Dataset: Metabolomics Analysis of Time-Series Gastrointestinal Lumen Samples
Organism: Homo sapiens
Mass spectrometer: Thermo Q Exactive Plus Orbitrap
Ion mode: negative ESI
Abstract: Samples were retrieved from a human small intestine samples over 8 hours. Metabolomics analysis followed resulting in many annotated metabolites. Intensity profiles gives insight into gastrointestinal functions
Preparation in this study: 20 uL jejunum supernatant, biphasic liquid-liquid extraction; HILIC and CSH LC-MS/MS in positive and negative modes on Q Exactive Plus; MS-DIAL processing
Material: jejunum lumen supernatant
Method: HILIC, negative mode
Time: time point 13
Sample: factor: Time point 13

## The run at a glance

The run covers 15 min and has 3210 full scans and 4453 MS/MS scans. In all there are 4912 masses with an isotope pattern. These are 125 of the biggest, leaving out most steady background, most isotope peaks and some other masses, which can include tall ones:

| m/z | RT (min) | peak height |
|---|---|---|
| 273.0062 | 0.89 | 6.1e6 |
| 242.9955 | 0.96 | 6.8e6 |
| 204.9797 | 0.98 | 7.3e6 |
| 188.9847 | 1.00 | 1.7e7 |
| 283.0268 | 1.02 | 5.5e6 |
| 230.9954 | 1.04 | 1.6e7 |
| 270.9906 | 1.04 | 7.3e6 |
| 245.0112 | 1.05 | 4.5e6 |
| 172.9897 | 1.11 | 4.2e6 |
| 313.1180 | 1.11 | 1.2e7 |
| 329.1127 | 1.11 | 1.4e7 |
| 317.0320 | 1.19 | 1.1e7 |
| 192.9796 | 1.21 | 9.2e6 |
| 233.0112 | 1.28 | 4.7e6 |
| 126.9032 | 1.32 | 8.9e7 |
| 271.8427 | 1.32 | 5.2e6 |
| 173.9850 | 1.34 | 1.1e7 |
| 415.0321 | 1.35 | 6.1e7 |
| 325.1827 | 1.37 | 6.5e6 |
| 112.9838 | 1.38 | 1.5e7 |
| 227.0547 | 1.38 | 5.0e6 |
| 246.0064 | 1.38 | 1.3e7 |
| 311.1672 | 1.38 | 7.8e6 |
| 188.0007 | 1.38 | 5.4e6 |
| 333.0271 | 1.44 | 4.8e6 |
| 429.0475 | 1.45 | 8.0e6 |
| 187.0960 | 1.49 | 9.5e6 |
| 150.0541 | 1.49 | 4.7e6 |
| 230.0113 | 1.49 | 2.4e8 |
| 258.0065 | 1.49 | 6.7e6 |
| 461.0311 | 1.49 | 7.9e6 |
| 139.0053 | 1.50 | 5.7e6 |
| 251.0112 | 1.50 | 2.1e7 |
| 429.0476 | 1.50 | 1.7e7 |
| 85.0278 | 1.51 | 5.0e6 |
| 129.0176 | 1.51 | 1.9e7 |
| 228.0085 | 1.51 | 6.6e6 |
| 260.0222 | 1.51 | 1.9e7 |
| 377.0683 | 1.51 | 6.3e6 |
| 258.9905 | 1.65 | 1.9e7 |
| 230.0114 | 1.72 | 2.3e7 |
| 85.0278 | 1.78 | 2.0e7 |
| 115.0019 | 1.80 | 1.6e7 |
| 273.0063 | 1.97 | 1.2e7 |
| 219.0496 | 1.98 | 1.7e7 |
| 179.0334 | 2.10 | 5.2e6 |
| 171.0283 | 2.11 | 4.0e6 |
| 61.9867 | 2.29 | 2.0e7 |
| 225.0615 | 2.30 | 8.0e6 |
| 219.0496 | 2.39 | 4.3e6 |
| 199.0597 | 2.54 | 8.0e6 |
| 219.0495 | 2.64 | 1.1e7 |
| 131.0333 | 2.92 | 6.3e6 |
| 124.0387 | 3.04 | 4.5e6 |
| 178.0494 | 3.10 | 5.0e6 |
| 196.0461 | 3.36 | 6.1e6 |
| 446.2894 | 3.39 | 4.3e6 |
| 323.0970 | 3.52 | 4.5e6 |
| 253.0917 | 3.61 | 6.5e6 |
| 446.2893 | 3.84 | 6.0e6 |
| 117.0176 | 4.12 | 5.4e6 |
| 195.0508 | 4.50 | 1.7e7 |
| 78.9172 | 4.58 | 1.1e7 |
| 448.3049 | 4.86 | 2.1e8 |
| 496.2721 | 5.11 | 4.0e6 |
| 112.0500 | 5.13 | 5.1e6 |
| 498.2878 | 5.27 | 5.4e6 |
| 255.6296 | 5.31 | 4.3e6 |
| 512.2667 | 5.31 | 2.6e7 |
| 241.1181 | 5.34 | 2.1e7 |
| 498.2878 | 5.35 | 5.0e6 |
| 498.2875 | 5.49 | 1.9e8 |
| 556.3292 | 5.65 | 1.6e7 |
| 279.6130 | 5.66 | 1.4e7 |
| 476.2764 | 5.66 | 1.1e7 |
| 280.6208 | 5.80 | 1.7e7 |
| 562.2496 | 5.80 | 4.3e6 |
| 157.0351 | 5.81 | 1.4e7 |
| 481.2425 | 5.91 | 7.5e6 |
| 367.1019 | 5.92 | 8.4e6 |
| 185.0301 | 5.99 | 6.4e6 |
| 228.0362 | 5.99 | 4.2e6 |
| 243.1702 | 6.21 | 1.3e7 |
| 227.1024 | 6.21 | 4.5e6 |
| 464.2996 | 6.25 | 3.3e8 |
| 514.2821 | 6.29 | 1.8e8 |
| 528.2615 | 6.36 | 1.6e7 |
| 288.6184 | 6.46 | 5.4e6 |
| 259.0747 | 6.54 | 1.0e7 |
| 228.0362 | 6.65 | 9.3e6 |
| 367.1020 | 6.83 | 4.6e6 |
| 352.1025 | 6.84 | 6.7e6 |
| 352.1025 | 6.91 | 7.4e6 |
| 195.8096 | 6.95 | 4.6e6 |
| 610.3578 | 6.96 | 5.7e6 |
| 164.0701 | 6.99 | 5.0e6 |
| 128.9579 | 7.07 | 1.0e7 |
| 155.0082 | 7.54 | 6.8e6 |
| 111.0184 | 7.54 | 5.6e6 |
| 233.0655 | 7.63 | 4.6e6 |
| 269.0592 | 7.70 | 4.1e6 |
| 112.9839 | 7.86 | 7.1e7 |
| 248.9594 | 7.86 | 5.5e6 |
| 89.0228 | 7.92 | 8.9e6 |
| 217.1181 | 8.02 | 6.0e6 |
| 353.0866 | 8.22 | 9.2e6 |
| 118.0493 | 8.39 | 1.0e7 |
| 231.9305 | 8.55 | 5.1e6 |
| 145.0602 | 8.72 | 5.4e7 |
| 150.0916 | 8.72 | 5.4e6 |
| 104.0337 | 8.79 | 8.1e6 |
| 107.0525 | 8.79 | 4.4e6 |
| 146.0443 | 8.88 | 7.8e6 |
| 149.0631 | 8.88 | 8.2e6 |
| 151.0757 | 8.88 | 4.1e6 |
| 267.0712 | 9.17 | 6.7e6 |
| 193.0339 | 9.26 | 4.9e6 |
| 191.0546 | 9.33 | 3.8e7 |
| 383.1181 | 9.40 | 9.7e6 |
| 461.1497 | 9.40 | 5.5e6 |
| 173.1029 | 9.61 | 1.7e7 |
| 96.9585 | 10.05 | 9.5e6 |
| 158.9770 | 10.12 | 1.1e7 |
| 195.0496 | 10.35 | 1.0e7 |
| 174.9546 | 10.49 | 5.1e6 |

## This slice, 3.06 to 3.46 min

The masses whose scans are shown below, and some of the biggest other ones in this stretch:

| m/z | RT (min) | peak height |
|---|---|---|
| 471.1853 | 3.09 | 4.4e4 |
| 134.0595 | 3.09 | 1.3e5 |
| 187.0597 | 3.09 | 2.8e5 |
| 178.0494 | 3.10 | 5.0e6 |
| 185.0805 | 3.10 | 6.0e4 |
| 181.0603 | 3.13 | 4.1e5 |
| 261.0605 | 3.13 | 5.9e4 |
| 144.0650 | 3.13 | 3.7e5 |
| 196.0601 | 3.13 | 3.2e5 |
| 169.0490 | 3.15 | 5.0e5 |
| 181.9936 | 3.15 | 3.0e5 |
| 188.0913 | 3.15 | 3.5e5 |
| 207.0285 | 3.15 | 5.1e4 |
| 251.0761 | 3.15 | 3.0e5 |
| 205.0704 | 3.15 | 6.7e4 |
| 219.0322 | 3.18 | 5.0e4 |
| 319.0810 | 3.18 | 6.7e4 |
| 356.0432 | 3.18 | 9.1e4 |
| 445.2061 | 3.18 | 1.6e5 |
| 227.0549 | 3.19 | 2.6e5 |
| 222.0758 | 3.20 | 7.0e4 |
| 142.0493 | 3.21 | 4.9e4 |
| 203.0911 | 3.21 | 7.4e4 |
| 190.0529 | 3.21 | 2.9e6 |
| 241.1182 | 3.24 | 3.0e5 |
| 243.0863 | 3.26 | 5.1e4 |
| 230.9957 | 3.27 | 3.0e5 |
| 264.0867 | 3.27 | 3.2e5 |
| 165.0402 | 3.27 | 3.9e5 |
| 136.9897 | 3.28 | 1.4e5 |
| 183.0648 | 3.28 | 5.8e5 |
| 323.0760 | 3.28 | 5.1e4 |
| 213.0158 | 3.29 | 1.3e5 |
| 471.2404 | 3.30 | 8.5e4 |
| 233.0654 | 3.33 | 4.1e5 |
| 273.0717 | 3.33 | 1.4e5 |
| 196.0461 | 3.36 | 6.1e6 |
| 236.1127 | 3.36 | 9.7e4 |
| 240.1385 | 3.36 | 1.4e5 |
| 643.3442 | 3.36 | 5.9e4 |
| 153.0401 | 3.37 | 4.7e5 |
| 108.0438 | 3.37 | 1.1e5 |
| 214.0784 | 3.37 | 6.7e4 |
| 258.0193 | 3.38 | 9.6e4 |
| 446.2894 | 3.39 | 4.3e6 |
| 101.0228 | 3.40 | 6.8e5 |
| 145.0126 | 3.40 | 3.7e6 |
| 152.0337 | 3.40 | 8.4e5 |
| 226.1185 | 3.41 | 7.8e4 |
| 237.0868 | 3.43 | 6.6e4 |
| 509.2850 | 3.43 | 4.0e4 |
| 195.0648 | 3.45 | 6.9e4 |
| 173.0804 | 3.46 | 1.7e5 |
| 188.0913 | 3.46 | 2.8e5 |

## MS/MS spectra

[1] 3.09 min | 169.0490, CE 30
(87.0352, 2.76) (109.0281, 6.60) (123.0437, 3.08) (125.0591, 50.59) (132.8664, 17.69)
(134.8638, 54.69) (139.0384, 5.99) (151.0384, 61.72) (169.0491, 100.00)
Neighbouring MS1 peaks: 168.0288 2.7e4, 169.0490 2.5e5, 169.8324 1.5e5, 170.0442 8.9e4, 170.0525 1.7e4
Composition C8H9O4-; not identified further. (p = 0.91).
Fragment ions:
- 169.0491 = C8H9O4- precursor
- 151.0384 = C8H7O3- (loss of H2O)
- 139.0384 = C7H7O3- (loss of CH2O)
- 125.0591 = C7H9O2- (loss of CO2)
- 123.0437 = C7H7O2- (loss of CH2O2)
- 109.0281 = C6H5O2- (loss of C2H4O2)

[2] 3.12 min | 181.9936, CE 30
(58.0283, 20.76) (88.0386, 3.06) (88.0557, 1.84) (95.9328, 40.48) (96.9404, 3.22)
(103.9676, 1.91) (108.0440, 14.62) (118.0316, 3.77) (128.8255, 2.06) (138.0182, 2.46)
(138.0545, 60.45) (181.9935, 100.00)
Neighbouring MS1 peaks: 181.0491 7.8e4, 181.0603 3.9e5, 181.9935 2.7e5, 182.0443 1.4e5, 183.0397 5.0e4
Best ion formula, uncertain: C4H8NO3S2-.

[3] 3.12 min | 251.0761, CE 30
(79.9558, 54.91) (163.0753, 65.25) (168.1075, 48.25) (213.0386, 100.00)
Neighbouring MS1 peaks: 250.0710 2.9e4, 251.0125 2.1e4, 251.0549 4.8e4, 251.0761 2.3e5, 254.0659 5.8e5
Best ion formula, uncertain: C9H15O8-. Another ion of the same compound would help confirm this.

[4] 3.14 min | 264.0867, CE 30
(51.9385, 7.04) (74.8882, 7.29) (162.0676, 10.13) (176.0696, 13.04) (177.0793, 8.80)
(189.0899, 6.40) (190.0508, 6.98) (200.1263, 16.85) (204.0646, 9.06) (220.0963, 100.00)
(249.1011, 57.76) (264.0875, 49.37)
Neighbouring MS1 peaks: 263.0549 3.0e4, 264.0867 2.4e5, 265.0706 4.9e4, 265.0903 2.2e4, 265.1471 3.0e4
Best ion formula, uncertain: C13H14NO5-. A better scan would help confirm this. (p = 0.74).
Fragment ions:
- 264.0875 = C13H14NO5- precursor
- 220.0963 = C12H14NO3- (loss of CO2)
- 204.0646 = C11H10NO3- (loss of C2H4O2)
- 189.0899 = C12H13O2- (loss of CHNO3)
- 176.0696 = C10H10NO2- (loss of C3H4O3)

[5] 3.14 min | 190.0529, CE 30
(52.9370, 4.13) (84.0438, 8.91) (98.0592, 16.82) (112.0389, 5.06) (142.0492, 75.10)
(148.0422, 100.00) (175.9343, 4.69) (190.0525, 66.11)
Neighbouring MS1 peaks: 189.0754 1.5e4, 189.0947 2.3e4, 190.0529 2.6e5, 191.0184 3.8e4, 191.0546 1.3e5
Neutral formula C7H13NO3S ([M-H]-); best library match N-acetyl-dl-methionine, SMILES CSCCC(N=C(C)O)C(=O)O. A positional isomer or stereoisomer could give the same spectrum. Class: Organic acids and derivatives > Carboxylic acids and derivatives.
Fragment ions:
- 190.0525 = C7H12NO3S- precursor
- 148.0422 = C5H10NO2S- (loss of C2H2O)
- 142.0492 = C6H8NO3- (loss of CH4S)
- 112.0389 = C5H6NO2- (loss of C2H6OS)
- 98.0592 = C5H8NO- (loss of C2H4O2S)
- 84.0438 = C4H6NO- (loss of C3H6O2S)

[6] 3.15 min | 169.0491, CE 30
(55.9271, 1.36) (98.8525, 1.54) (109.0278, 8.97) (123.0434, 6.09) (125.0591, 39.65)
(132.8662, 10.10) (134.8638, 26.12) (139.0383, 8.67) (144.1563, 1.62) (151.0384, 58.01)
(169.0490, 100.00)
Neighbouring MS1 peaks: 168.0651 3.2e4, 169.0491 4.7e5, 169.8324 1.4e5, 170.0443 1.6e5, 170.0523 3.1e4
Composition C8H9O4-; not identified further. (p = 0.91).
Fragment ions:
- 169.0490 = C8H9O4- precursor
- 151.0384 = C8H7O3- (loss of H2O)
- 139.0383 = C7H7O3- (loss of CH2O)
- 125.0591 = C7H9O2- (loss of CO2)
- 123.0434 = C7H7O2- (loss of CH2O2)
- 109.0278 = C6H5O2- (loss of C2H4O2)

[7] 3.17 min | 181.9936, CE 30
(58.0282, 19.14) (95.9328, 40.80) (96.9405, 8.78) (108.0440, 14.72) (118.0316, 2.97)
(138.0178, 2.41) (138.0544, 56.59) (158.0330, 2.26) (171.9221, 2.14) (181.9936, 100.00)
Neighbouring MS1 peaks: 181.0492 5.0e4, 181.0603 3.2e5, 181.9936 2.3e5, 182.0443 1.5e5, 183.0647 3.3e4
Best ion formula, uncertain: C4H8NO3S2-.

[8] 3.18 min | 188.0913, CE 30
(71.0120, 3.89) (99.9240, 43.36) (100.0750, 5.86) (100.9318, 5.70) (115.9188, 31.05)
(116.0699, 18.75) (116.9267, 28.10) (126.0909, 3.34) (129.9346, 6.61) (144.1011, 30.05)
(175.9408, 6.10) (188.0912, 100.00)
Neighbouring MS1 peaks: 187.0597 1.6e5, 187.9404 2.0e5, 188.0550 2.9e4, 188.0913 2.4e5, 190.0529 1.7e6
Ion C8H14NO4-, likely [M-H]- of C8H15NO4; structure open. The spectrum may be mixed.

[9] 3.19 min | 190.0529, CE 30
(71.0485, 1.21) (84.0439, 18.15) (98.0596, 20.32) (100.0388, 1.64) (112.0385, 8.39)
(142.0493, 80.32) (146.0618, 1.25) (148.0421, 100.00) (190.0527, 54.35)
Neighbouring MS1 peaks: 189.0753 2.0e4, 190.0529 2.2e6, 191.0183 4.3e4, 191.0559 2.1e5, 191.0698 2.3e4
[M-H]- of N-acetyl-dl-methionine (C7H13NO3S); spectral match. CSCCC(N=C(C)O)C(=O)O.
Fragment ions:
- 190.0527 = C7H12NO3S- precursor
- 148.0421 = C5H10NO2S- (loss of C2H2O)
- 146.0618 = C6H12NOS- (loss of CO2)
- 142.0493 = C6H8NO3- (loss of CH4S)
- 112.0385 = C5H6NO2- (loss of C2H6OS)
- 100.0388 = C4H6NO2- (loss of C3H6OS)
- 98.0596 = C5H8NO- (loss of C2H4O2S)
- 84.0439 = C4H6NO- (loss of C3H6O2S)

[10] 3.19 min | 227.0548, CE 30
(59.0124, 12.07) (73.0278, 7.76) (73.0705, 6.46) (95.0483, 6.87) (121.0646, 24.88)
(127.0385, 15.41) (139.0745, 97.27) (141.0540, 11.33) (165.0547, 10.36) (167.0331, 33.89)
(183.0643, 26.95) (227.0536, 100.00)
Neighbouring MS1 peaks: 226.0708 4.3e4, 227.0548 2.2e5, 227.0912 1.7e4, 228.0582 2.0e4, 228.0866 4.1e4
Composition C10H11O6-; not identified further. (p = 0.96).
Fragment ions:
- 227.0536 = C10H11O6- precursor
- 183.0643 = C9H11O4- (loss of CO2)
- 167.0331 = C8H7O4- (loss of C2H4O2)
- 165.0547 = C9H9O3- (loss of CH2O3)
- 141.0540 = C7H9O3- (loss of C3H2O3)
- 139.0745 = C8H11O2- (loss of C2O4)
- 127.0385 = C6H7O3- (loss of C4H4O3)
- 121.0646 = C8H9O- (loss of C2H2O5)
- 95.0483 = C6H7O- (loss of C4H4O5)
- 73.0278 = C3H5O2- (loss of C7H6O4)
- 59.0124 = C2H3O2- (loss of C8H8O4)

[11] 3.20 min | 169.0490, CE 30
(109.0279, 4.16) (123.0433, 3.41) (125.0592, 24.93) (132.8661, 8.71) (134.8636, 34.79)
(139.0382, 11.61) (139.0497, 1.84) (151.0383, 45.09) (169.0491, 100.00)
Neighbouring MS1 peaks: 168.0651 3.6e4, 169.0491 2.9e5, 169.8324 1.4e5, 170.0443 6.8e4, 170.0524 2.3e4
Composition C8H9O4-; not identified further. (p = 0.91).
Fragment ions:
- 169.0491 = C8H9O4- precursor
- 151.0383 = C8H7O3- (loss of H2O)
- 139.0382 = C7H7O3- (loss of CH2O)
- 125.0592 = C7H9O2- (loss of CO2)
- 123.0433 = C7H7O2- (loss of CH2O2)
- 109.0279 = C6H5O2- (loss of C2H4O2)

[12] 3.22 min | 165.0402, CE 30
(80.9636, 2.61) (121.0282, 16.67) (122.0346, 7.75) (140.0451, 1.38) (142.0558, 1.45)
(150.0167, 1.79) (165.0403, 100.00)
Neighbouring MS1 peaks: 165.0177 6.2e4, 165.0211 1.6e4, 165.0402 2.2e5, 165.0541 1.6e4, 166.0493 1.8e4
Ion C6H5N4O2-, likely [M-H]- of C6H6N4O2; structure open. (p = 0.89).
Ranked candidates for C6H6N4O2 [M-H]-:
- 7-methylxanthine, Cn1cnc2nc(O)nc(O)c21 27%
- 3-Methylxanthine, Cn1c(=O)[nH]c(=O)c2[nH]cnc21 4%
- other 69%
Fragment ions:
- 165.0403 = C6H5N4O2- precursor
- 122.0346 = C5H4N3O- (loss of HNCO)

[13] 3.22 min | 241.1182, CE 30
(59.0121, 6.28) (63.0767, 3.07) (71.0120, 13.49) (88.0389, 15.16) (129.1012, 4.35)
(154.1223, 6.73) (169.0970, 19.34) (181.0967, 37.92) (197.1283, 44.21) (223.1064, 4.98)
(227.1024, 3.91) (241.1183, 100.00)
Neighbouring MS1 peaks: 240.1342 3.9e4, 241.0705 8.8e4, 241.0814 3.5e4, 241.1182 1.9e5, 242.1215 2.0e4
Composition C11H17N2O4-; not identified further. (p = 1.00).
Fragment ions:
- 241.1183 = C11H17N2O4- precursor
- 227.1024 = C10H15N2O4- (loss of CH2)
- 223.1064 = C11H15N2O3- (loss of H2O)
- 197.1283 = C10H17N2O2- (loss of CO2)
- 181.0967 = C9H13N2O2- (loss of C2H4O2)
- 169.0970 = C8H13N2O2- (loss of C3H4O2)
- 154.1223 = C9H16NO- (loss of C2HNO3)
- 129.1012 = C6H13N2O- (loss of C5H4O3)
- 88.0389 = C3H6NO2- (loss of C8H11NO2)
- 71.0120 = C3H3O2- (loss of C8H14N2O2)
- 59.0121 = C2H3O2- (loss of C9H14N2O2)

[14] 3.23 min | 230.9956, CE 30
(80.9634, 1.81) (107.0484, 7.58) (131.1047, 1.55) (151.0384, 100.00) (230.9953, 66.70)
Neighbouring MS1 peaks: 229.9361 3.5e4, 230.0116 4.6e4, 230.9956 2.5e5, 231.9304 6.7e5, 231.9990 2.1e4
Ion C8H7O6S-, likely [M-H]- of C8H8O6S; structure open. (p = 0.99).
Ranked candidates for C8H8O6S [M-H]-:
- 2-[4-(sulfooxy)phenyl]acetic acid, O=C(O)Cc1ccc(OS(=O)(=O)O)cc1 20%
- 3-Hydroxyphenylaceitic acid sulfate, O=C(O)Cc1cccc(OS(=O)(=O)O)c1 4%
- other 76%
Fragment ions:
- 230.9953 = C8H7O6S- precursor
- 151.0384 = C8H7O3- (loss of SO3)
- 107.0484 = C7H7O- (loss of CO5S)

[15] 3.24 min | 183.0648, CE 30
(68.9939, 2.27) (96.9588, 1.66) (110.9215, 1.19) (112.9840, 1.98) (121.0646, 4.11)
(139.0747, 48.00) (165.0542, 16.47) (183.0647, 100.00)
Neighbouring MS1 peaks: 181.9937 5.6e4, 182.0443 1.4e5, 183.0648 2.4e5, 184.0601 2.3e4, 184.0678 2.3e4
Composition C9H11O4-; not identified further. (p = 0.91).
Fragment ions:
- 183.0647 = C9H11O4- precursor
- 165.0542 = C9H9O3- (loss of H2O)
- 139.0747 = C8H11O2- (loss of CO2)
- 121.0646 = C8H9O- (loss of CH2O3)

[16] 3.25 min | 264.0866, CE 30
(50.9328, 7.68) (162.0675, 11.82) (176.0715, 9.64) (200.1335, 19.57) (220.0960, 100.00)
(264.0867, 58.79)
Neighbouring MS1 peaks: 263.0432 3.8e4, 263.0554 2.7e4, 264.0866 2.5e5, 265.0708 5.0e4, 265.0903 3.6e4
Ion C13H14NO5-, likely [M-H]- of C13H15NO5; structure open. A better scan would help confirm this. (p = 0.80).
Fragment ions:
- 264.0867 = C13H14NO5- precursor
- 220.0960 = C12H14NO3- (loss of CO2)

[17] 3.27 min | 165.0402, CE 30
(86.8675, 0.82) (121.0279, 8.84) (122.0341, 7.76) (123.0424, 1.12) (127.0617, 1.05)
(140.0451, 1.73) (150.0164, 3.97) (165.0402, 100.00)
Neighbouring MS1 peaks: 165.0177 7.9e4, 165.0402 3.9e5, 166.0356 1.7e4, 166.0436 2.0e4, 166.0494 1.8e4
Ion C6H5N4O2-, likely [M-H]- of C6H6N4O2; structure open. (p = 0.90).
Ranked candidates for C6H6N4O2 [M-H]-:
- 7-methylxanthine, Cn1cnc2nc(O)nc(O)c21 27%
- 3-Methylxanthine, Cn1c(=O)[nH]c(=O)c2[nH]cnc21 4%
- other 69%
Fragment ions:
- 165.0402 = C6H5N4O2- precursor
- 122.0341 = C5H4N3O- (loss of HNCO)

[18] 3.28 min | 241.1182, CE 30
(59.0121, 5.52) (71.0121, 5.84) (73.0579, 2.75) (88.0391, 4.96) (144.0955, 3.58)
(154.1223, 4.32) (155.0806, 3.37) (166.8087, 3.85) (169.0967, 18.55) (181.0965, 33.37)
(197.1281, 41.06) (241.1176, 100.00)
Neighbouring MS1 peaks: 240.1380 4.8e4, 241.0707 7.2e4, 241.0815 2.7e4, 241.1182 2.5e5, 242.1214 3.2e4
Composition C11H17N2O4-; not identified further. (p = 1.00).
Fragment ions:
- 241.1176 = C11H17N2O4- precursor
- 197.1281 = C10H17N2O2- (loss of CO2)
- 181.0965 = C9H13N2O2- (loss of C2H4O2)
- 169.0967 = C8H13N2O2- (loss of C3H4O2)
- 155.0806 = C7H11N2O2- (loss of C4H6O2)
- 154.1223 = C9H16NO- (loss of C2HNO3)
- 88.0391 = C3H6NO2- (loss of C8H11NO2)
- 71.0121 = C3H3O2- (loss of C8H14N2O2)
- 59.0121 = C2H3O2- (loss of C9H14N2O2)

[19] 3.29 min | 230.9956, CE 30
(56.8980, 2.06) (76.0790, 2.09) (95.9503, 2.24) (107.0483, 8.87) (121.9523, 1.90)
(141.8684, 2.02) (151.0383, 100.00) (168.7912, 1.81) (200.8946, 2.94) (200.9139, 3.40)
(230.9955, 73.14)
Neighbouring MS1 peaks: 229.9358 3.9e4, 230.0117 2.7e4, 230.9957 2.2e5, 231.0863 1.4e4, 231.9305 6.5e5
Ion C8H7O6S-, likely [M-H]- of C8H8O6S; structure open. (p = 0.98).
Ranked candidates for C8H8O6S [M-H]-:
- 2-[4-(sulfooxy)phenyl]acetic acid, O=C(O)Cc1ccc(OS(=O)(=O)O)cc1 20%
- 3-Hydroxyphenylaceitic acid sulfate, O=C(O)Cc1cccc(OS(=O)(=O)O)c1 4%
- other 76%
Fragment ions:
- 230.9955 = C8H7O6S- precursor
- 151.0383 = C8H7O3- (loss of SO3)
- 107.0483 = C7H7O- (loss of CO5S)

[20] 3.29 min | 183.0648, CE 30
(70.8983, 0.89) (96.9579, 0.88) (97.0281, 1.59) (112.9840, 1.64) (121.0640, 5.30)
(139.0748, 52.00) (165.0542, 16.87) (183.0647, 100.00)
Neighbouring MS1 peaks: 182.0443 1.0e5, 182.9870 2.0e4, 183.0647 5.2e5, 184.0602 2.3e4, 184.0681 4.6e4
Composition C9H11O4-; not identified further. (p = 0.91).
Fragment ions:
- 183.0647 = C9H11O4- precursor
- 165.0542 = C9H9O3- (loss of H2O)
- 139.0748 = C8H11O2- (loss of CO2)
- 121.0640 = C8H9O- (loss of CH2O3)

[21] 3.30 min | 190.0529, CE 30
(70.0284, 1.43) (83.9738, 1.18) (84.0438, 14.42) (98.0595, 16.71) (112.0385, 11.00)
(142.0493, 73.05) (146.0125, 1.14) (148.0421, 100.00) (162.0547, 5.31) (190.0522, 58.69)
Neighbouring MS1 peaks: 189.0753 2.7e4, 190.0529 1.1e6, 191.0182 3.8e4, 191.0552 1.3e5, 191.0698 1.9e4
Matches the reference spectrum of N-acetyl-dl-methionine. Formula C7H13NO3S, ion [M-H]-, structure CSCCC(N=C(C)O)C(=O)O. (Carboxylic acids and derivatives).
Fragment ions:
- 190.0522 = C7H12NO3S- precursor
- 148.0421 = C5H10NO2S- (loss of C2H2O)
- 142.0493 = C6H8NO3- (loss of CH4S)
- 112.0385 = C5H6NO2- (loss of C2H6OS)
- 98.0595 = C5H8NO- (loss of C2H4O2S)
- 84.0438 = C4H6NO- (loss of C3H6O2S)
- 70.0284 = C3H4NO- (loss of C4H8O2S)

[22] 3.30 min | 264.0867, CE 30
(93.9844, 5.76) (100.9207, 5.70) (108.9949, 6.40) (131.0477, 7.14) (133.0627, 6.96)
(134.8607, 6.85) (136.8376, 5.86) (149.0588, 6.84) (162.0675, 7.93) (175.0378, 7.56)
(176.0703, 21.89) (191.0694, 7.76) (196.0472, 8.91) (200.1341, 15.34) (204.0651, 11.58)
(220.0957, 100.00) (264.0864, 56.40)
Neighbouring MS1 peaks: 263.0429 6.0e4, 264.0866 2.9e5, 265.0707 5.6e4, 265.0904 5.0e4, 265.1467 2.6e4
Composition C13H14NO5-; not identified further. (p = 0.99).
Fragment ions:
- 264.0864 = C13H14NO5- precursor
- 220.0957 = C12H14NO3- (loss of CO2)
- 204.0651 = C11H10NO3- (loss of C2H4O2)
- 191.0694 = C11H11O3- (loss of C2H3NO2)
- 176.0703 = C10H10NO2- (loss of C3H4O3)
- 175.0378 = C10H7O3- (loss of C3H7NO2)
- 149.0588 = C9H9O2- (loss of C4H5NO3)
- 131.0477 = C9H7O- (loss of C4H7NO4)

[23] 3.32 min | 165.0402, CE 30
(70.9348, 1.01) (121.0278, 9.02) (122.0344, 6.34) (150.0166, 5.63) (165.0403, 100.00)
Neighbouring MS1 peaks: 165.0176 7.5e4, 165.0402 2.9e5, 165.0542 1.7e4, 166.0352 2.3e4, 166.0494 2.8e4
Ion C6H5N4O2-, likely [M-H]- of C6H6N4O2; structure open. (p = 0.90).
Ranked candidates for C6H6N4O2 [M-H]-:
- 7-methylxanthine, Cn1cnc2nc(O)nc(O)c21 27%
- 3-Methylxanthine, Cn1c(=O)[nH]c(=O)c2[nH]cnc21 4%
- other 69%
Fragment ions:
- 165.0403 = C6H5N4O2- precursor
- 122.0344 = C5H4N3O- (loss of HNCO)

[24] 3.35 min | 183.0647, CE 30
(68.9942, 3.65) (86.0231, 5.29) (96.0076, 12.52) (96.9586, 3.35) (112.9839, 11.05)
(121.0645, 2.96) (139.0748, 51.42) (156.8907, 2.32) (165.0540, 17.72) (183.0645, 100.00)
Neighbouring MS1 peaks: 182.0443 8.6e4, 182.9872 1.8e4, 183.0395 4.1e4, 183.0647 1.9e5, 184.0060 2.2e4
Composition C9H11O4-; not identified further. A better scan would help confirm this. (p = 0.96).
Fragment ions:
- 183.0645 = C9H11O4- precursor
- 165.0540 = C9H9O3- (loss of H2O)
- 139.0748 = C8H11O2- (loss of CO2)
- 121.0645 = C8H9O- (loss of CH2O3)

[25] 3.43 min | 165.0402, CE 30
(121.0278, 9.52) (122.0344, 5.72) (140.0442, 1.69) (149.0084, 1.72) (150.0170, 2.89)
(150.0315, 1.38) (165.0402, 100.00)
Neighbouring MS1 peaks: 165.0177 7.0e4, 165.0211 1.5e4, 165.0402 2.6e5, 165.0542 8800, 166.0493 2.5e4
Ion C6H5N4O2-, likely [M-H]- of C6H6N4O2; structure open. (p = 0.89).
Ranked candidates for C6H6N4O2 [M-H]-:
- 7-methylxanthine, Cn1cnc2nc(O)nc(O)c21 27%
- 3-Methylxanthine, Cn1c(=O)[nH]c(=O)c2[nH]cnc21 4%
- other 69%
Fragment ions:
- 165.0402 = C6H5N4O2- precursor
- 122.0344 = C5H4N3O- (loss of HNCO)

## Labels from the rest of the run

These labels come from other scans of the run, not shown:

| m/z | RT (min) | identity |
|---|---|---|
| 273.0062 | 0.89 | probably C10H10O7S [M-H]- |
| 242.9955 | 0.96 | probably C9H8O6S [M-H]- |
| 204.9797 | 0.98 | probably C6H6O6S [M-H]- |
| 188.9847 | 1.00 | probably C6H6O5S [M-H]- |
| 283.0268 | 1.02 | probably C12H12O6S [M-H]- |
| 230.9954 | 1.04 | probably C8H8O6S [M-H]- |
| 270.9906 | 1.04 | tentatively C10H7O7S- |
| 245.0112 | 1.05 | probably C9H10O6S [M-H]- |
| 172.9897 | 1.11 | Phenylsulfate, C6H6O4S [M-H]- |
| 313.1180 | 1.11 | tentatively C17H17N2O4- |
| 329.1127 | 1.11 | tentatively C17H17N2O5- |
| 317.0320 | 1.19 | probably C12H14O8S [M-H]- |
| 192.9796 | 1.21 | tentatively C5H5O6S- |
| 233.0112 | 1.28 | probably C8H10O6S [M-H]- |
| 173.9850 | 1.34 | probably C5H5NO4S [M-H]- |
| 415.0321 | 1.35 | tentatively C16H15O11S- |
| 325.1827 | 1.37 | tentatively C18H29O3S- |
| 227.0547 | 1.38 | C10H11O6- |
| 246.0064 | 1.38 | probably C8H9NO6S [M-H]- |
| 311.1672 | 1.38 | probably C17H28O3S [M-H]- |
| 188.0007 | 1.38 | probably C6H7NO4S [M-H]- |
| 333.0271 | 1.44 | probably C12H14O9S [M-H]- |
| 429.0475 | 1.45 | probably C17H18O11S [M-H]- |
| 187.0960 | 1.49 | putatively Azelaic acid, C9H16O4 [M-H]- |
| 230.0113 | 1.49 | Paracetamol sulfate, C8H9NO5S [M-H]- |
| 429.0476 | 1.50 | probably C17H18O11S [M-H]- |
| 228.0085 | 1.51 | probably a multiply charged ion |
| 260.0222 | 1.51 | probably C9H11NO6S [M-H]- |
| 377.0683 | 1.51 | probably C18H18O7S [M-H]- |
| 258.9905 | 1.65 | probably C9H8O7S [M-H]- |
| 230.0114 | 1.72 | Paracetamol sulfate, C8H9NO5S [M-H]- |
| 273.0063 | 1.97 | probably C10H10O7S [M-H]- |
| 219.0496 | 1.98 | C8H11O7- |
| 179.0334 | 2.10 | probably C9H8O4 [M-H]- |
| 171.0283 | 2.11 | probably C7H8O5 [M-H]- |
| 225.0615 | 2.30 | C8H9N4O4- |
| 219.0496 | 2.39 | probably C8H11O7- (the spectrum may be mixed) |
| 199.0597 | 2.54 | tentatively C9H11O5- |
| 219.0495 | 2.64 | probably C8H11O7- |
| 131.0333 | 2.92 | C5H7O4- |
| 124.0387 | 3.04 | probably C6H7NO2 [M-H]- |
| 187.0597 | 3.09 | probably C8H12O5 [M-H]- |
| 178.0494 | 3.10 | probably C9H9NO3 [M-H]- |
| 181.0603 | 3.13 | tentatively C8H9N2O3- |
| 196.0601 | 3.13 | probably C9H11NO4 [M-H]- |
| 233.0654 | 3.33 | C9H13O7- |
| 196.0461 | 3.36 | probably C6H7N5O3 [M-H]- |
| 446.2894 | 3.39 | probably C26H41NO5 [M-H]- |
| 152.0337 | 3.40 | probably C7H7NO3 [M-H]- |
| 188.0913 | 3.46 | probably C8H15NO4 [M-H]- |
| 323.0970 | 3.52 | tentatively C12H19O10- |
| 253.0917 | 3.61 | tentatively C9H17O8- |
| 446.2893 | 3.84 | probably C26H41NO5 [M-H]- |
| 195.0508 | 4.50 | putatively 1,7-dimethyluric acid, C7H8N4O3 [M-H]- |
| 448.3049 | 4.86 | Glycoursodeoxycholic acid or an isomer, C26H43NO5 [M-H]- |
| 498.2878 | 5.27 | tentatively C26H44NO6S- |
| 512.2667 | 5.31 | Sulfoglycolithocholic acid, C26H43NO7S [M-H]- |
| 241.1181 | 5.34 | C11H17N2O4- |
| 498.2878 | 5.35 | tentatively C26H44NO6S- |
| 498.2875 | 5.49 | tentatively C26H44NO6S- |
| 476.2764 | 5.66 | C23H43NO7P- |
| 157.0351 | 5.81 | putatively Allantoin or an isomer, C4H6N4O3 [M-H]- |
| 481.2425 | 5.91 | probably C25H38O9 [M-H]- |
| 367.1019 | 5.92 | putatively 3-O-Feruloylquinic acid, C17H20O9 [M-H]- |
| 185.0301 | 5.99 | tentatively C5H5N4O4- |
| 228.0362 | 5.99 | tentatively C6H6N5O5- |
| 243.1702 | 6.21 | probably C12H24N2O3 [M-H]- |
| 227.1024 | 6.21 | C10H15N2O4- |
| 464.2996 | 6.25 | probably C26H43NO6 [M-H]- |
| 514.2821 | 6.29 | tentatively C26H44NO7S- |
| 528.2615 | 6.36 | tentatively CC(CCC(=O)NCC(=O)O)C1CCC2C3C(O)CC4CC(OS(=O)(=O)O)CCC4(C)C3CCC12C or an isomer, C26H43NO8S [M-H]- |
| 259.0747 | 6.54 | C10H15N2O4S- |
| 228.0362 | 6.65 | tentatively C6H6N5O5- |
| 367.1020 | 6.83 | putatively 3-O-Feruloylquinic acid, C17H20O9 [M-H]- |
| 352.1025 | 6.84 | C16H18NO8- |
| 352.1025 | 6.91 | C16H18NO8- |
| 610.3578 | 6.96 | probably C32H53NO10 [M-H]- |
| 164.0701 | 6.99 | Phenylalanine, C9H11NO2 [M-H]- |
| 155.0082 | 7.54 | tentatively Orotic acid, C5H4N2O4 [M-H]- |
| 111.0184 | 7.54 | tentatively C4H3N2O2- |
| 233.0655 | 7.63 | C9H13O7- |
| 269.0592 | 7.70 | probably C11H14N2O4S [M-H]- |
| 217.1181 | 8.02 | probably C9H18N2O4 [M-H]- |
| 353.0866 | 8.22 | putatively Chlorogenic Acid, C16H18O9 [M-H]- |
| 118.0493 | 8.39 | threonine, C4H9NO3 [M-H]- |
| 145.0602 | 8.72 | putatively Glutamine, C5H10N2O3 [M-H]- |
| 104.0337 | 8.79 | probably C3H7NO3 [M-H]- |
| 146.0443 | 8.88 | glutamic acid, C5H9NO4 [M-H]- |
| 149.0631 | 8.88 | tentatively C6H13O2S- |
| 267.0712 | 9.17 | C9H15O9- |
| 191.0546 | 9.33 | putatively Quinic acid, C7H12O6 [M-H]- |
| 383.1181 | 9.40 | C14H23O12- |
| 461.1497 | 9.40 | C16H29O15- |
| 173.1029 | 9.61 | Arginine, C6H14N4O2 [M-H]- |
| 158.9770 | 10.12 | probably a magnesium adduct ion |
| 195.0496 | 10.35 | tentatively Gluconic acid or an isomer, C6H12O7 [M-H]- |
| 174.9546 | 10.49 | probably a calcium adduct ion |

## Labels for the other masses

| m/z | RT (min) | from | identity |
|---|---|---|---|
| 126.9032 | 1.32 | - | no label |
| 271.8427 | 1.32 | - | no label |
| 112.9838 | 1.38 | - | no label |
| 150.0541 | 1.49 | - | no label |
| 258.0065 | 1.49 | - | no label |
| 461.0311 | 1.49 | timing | probably [2M-H]- of the molecule that gives 230.0113 (Paracetamol sulfate) |
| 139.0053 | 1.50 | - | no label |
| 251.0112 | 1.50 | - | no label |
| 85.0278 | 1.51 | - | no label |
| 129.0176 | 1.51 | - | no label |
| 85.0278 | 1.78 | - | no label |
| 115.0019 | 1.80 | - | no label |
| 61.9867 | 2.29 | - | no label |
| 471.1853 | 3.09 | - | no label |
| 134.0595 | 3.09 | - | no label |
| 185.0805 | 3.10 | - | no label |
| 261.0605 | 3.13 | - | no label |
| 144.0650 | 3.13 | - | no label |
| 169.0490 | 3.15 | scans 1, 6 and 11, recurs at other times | C8H9O4- (perhaps background, or a peak's tail) |
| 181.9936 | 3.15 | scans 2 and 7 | tentatively C4H8NO3S2- |
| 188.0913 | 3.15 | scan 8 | probably C8H15NO4 [M-H]- (the spectrum may be mixed) |
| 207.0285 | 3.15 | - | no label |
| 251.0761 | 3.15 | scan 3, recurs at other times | tentatively C9H15O8- (perhaps background, or a peak's tail) |
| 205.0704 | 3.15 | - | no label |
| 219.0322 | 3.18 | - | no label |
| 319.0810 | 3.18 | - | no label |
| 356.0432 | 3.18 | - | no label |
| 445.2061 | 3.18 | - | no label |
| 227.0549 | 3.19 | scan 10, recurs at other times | C10H11O6- (perhaps background, or a peak's tail) |
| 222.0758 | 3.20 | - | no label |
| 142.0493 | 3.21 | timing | probably an in-source fragment of the molecule that gives 190.0529 (putatively N-acetyl-dl-methionine) |
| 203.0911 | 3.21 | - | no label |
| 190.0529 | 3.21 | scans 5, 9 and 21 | putatively N-acetyl-dl-methionine, C7H13NO3S [M-H]- |
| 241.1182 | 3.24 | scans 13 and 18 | C11H17N2O4- |
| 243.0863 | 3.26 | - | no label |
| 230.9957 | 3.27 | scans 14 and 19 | probably C8H8O6S [M-H]- |
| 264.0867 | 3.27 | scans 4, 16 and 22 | probably C13H15NO5 [M-H]- |
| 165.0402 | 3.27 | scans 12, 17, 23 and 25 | probably C6H6N4O2 [M-H]- |
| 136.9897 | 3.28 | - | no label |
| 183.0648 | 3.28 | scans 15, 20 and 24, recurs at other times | C9H11O4- (perhaps background, or a peak's tail) |
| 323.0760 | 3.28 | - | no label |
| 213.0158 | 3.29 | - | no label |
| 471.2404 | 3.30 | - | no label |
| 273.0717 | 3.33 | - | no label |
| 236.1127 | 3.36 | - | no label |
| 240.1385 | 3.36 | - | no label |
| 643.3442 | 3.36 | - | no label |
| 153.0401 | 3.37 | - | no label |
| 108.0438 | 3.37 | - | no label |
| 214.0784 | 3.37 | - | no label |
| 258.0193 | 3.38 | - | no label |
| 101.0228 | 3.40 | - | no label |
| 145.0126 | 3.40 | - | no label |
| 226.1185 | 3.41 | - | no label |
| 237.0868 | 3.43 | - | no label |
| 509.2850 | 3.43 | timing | probably [M+NO3]- of the molecule that gives 446.2894 (C26H41NO5) |
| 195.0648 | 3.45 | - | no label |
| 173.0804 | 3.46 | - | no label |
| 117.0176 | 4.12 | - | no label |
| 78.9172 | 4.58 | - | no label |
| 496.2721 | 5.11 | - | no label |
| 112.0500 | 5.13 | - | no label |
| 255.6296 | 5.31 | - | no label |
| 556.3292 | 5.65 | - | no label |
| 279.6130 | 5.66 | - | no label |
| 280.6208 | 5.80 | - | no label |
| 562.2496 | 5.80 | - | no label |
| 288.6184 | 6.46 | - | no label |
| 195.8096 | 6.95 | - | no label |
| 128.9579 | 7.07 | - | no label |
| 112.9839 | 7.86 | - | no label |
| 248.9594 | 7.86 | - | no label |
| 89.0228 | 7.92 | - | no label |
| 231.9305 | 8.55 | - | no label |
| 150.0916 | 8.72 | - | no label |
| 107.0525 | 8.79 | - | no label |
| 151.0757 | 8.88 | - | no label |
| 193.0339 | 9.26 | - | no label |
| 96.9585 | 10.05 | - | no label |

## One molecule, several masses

- At 1.49 min, 2 masses probably come from one molecule, Paracetamol sulfate (C8H9NO5S): 230.0113 [M-H]- and 461.0311 [2M-H]-.
- At 3.21 min, 2 masses probably come from one molecule, putatively N-acetyl-dl-methionine (C7H13NO3S): 190.0529 [M-H]- and 142.0493 fragment.
- At 3.39 min, 2 masses probably come from one molecule, C26H41NO5: 446.2894 [M-H]- and 509.2850 [M+NO3]-.